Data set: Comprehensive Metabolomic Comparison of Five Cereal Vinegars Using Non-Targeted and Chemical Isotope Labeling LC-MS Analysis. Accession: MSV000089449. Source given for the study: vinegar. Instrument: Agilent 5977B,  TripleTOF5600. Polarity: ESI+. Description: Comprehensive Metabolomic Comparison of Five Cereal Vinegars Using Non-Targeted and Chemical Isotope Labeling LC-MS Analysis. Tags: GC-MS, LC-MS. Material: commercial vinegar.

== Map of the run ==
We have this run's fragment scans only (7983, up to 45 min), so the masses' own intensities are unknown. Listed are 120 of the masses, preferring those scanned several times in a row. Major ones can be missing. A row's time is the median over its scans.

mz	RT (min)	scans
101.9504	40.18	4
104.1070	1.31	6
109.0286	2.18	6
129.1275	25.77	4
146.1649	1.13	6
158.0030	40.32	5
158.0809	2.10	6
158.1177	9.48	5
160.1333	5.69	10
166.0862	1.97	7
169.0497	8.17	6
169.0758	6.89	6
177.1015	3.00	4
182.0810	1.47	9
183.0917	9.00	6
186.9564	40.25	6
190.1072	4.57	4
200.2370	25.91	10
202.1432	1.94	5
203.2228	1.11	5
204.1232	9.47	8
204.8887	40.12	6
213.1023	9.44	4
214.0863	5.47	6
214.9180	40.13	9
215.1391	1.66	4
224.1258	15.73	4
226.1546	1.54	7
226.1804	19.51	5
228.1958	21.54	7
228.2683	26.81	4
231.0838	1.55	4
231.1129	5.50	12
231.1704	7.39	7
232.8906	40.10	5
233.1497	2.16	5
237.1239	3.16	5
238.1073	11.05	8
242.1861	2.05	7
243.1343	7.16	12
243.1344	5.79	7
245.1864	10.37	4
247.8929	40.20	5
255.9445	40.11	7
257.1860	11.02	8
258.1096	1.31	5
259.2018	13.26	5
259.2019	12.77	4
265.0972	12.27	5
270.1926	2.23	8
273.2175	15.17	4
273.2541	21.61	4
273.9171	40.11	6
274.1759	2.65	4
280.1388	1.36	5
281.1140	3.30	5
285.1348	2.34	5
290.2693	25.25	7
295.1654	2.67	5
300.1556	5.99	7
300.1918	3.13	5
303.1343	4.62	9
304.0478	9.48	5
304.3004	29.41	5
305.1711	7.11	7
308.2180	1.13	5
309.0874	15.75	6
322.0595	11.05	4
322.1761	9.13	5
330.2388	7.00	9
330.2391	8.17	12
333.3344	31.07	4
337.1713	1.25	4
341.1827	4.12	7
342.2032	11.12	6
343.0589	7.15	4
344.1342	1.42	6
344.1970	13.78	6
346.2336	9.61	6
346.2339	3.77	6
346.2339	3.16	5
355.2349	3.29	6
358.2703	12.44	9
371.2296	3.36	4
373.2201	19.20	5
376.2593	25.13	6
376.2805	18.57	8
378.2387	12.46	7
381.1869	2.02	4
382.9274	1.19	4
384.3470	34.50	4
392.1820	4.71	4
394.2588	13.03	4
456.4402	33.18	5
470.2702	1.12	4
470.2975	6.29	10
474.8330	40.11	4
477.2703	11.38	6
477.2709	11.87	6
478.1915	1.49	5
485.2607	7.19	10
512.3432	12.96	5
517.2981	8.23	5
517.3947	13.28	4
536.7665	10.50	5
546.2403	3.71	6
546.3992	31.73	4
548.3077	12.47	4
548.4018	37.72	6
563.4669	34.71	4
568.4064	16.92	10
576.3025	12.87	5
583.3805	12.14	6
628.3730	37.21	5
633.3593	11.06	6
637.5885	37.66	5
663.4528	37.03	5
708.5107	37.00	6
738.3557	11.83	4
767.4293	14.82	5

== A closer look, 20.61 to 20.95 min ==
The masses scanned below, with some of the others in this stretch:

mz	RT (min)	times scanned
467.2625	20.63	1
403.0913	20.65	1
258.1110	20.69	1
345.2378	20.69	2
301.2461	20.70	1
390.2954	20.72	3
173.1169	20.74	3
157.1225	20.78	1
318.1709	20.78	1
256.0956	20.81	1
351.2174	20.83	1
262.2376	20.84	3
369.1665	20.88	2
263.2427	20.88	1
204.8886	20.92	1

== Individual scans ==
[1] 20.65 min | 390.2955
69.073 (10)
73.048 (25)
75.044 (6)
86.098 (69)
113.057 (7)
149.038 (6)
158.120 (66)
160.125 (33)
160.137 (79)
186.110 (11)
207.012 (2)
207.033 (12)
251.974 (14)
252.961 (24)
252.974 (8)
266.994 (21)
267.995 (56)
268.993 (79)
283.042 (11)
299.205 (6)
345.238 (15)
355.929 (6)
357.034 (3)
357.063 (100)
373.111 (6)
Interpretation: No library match. No formula scored well. Precursor loses C2H7N to 345.238. Low-mass fragments fit 86.098 C5H12N+, 75.044 C3H7O2+. Possible markers: 86.098 (leucine or isoleucine immonium).

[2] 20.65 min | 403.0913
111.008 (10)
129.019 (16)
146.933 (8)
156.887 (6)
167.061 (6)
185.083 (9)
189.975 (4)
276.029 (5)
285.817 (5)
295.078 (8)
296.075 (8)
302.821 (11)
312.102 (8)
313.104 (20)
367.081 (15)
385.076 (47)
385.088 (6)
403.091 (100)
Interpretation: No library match. No formula scored well. Low-mass fragments fit 129.019 C5H5O4+, 111.008 C5H3O3+.

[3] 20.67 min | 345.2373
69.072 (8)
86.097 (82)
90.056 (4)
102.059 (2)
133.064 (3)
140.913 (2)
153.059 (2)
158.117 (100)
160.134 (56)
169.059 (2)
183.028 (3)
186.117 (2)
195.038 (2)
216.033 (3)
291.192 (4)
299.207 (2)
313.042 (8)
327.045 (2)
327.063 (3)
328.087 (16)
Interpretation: C17H33N2O5+; most likely C17H32N2O5 as [M+H]+. No structure assigned. (p = 0.96).
Peaks:
- 86.097 = C5H12N+
- 158.117 = C8H16NO2+
- 160.134 = C8H18NO2+
- 291.192 = C13H27N2O5+

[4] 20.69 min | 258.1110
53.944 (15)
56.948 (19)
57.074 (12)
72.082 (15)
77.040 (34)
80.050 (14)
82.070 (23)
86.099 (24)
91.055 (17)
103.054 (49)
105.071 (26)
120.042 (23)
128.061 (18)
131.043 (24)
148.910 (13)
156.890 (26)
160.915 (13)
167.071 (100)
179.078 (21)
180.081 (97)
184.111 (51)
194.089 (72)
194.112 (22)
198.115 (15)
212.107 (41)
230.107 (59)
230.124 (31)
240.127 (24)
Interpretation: Tentative composition C15H16NO3+. This scan alone may not settle the call.

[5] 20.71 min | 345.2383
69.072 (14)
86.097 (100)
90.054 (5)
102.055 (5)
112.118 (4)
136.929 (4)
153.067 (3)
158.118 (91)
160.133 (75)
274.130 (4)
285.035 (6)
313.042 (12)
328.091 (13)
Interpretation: C17H33N2O5+; most likely C17H32N2O5 as [M+H]+. No structure assigned. (p = 0.98).
Peaks:
- 86.097 = C5H12N+
- 90.054 = C3H8NO2+
- 102.055 = C4H8NO2+
- 158.118 = C8H16NO2+
- 160.133 = C8H18NO2+

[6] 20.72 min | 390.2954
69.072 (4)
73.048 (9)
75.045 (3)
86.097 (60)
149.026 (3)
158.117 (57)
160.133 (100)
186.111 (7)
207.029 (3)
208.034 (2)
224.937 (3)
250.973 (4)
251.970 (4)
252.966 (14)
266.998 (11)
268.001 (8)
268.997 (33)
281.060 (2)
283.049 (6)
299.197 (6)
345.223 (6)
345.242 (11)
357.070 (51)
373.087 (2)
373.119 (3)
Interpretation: C19H40N3O5+; most likely C19H36N2O5 as [M+NH4]+. No structure assigned. (p = 0.93). Likely class: Carboxylic acids and derivatives.
Peaks:
- 86.097 = C5H12N+
- 158.117 = C8H16NO2+
- 160.133 = C8H18NO2+

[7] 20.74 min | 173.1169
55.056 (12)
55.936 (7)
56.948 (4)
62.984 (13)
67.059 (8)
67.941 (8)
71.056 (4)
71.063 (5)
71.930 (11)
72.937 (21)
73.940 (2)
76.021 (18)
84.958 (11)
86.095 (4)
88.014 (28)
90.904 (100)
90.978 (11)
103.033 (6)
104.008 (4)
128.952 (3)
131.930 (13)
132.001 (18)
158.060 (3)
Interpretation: Tentative composition C9H17O3+. Another ion of the same compound would help confirm this. Much of the strong signal is not assigned to this ion.

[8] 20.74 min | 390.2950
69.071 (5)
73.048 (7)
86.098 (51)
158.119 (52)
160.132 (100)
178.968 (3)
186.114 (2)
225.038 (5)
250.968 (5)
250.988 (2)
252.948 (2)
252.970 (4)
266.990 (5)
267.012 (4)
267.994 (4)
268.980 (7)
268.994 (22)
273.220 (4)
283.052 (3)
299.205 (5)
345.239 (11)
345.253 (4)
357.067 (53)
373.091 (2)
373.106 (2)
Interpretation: C19H40N3O5+; most likely C19H36N2O5 as [M+NH4]+. No structure assigned.

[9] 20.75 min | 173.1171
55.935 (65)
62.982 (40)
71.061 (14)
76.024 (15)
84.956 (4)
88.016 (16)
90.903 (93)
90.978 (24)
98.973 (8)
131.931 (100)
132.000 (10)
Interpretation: Tentative composition C9H17O3+. Another ion of the same compound would help confirm this. Much of the strong signal is not assigned to this ion.

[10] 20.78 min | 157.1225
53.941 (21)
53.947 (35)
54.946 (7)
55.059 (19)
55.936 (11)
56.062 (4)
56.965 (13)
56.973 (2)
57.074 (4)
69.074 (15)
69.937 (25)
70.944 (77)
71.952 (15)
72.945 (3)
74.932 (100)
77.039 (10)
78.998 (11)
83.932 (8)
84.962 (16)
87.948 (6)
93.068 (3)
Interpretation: C9H17O2+; most likely C9H16O2 as [M+H]+. No structure assigned. Much of the strong signal is not assigned to this ion.

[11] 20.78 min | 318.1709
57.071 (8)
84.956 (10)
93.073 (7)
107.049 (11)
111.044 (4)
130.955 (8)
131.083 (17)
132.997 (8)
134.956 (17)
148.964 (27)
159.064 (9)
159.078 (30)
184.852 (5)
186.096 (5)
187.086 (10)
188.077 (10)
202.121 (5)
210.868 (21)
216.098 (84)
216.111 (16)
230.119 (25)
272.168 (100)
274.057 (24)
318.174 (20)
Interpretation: Tentative composition C18H24NO4+. Much of the strong signal is not assigned to this ion.

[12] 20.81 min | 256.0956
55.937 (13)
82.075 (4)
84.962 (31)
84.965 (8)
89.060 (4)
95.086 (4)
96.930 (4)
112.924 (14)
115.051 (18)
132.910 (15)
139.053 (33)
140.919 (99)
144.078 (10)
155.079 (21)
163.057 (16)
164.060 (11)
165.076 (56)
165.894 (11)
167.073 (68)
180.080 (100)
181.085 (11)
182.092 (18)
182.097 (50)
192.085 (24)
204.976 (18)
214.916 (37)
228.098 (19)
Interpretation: C15H14NO3+; most likely C15H13NO3 as [M+H]+. No structure assigned. Much of the strong signal is not assigned to this ion.

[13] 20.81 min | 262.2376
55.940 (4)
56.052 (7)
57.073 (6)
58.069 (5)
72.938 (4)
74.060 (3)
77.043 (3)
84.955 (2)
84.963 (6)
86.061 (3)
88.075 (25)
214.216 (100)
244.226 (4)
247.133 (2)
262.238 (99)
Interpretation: C14H32NO3+; most likely C14H31NO3 as [M+H]+. No structure assigned. This scan alone may not settle the call. (p = 0.75).
Candidates for C14H31NO3 [M+H]+, with the chance of each:
- 28% N,N-bis(2-hydroxyethyl)decan-1-amine oxide, CCCCCCCCCC[N+]([O-])(CCO)CCO
- 72% none of these
Peaks:
- 88.075 = C4H10NO+
- 214.216 = C13H28NO+
- 244.226 = C14H30NO2+
- 262.238 = C14H32NO3+ (precursor)

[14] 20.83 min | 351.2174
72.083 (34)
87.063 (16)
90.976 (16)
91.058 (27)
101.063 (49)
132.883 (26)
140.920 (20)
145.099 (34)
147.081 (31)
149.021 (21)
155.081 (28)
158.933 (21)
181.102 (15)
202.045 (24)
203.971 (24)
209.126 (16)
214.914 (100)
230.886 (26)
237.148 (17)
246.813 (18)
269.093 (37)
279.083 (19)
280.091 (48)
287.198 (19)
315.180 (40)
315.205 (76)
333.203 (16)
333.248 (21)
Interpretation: Tentative composition C20H31O5+. Much of the strong signal is not assigned to this ion.

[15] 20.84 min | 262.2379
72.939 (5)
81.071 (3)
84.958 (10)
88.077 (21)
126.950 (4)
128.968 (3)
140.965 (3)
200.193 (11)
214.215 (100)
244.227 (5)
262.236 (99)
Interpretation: Tentatively N,N-bis(2-hydroxyethyl)decan-1-amine oxide, CCCCCCCCCC[N+]([O-])(CCO)CCO or a related isomer (C14H31NO3, [M+H]+). This scan alone may not settle the call. (p = 0.59).
Peaks:
- 214.215 = C13H28NO+
- 244.227 = C14H30NO2+
- 262.236 = C14H32NO3+ (precursor)

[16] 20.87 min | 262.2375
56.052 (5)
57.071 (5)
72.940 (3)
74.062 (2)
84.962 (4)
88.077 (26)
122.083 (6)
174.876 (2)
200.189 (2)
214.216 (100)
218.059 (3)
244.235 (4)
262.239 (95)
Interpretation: C14H32NO3+; most likely C14H31NO3 as [M+H]+. No structure assigned. This scan alone may not settle the call. (p = 0.76).
Candidates for C14H31NO3 [M+H]+, with the chance of each:
- 31% N,N-bis(2-hydroxyethyl)decan-1-amine oxide, CCCCCCCCCC[N+]([O-])(CCO)CCO
- 69% none of these
Peaks:
- 57.071 = C4H9+
- 88.077 = C4H10NO+
- 122.083 = C4H12NO3+
- 214.216 = C13H28NO+
- 262.239 = C14H32NO3+ (precursor)

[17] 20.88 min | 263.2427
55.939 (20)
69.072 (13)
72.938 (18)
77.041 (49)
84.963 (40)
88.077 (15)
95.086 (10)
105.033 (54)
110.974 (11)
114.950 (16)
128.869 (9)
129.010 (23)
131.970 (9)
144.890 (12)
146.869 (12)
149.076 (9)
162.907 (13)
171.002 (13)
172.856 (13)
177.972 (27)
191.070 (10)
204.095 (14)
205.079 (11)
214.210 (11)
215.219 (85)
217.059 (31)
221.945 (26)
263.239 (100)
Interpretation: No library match. No formula scored well.

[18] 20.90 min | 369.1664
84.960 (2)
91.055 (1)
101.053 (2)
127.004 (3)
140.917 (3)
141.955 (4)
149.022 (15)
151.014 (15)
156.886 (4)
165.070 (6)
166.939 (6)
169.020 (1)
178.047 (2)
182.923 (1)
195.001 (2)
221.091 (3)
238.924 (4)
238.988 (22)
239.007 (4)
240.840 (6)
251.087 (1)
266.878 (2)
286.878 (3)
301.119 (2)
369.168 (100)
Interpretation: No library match. No formula scored well. Low-mass fragments fit 127.004 C5H3O4+, 91.055 C7H7+.

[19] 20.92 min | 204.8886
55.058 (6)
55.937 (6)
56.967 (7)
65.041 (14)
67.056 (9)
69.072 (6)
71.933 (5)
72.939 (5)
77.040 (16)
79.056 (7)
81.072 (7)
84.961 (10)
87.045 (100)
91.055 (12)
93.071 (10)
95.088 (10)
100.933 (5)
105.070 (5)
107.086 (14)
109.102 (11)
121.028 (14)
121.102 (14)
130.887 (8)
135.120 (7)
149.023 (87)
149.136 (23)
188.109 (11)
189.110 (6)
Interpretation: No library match. No formula scored well.

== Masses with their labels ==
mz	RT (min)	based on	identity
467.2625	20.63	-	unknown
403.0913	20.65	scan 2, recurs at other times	unknown (perhaps background, or a peak's tail)
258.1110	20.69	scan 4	tentatively C15H16NO3+
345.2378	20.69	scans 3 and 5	probably C17H32N2O5 [M+H]+
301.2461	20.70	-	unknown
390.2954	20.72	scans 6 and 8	probably C19H36N2O5 [M+NH4]+
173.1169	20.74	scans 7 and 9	tentatively C9H17O3+ (the spectrum may be mixed)
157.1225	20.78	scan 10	probably C9H16O2 [M+H]+ (the spectrum may be mixed)
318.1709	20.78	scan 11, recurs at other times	tentatively C18H24NO4+ (the spectrum may be mixed) (perhaps background, or a peak's tail)
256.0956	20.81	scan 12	probably C15H13NO3 [M+H]+ (the spectrum may be mixed)
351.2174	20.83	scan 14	tentatively C20H31O5+ (the spectrum may be mixed)
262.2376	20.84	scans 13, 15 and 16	tentatively N,N-bis(2-hydroxyethyl)decan-1-amine oxide or an isomer, C14H31NO3 [M+H]+, usually a lab contaminant
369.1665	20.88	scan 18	unknown
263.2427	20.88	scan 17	unknown
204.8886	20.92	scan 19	unknown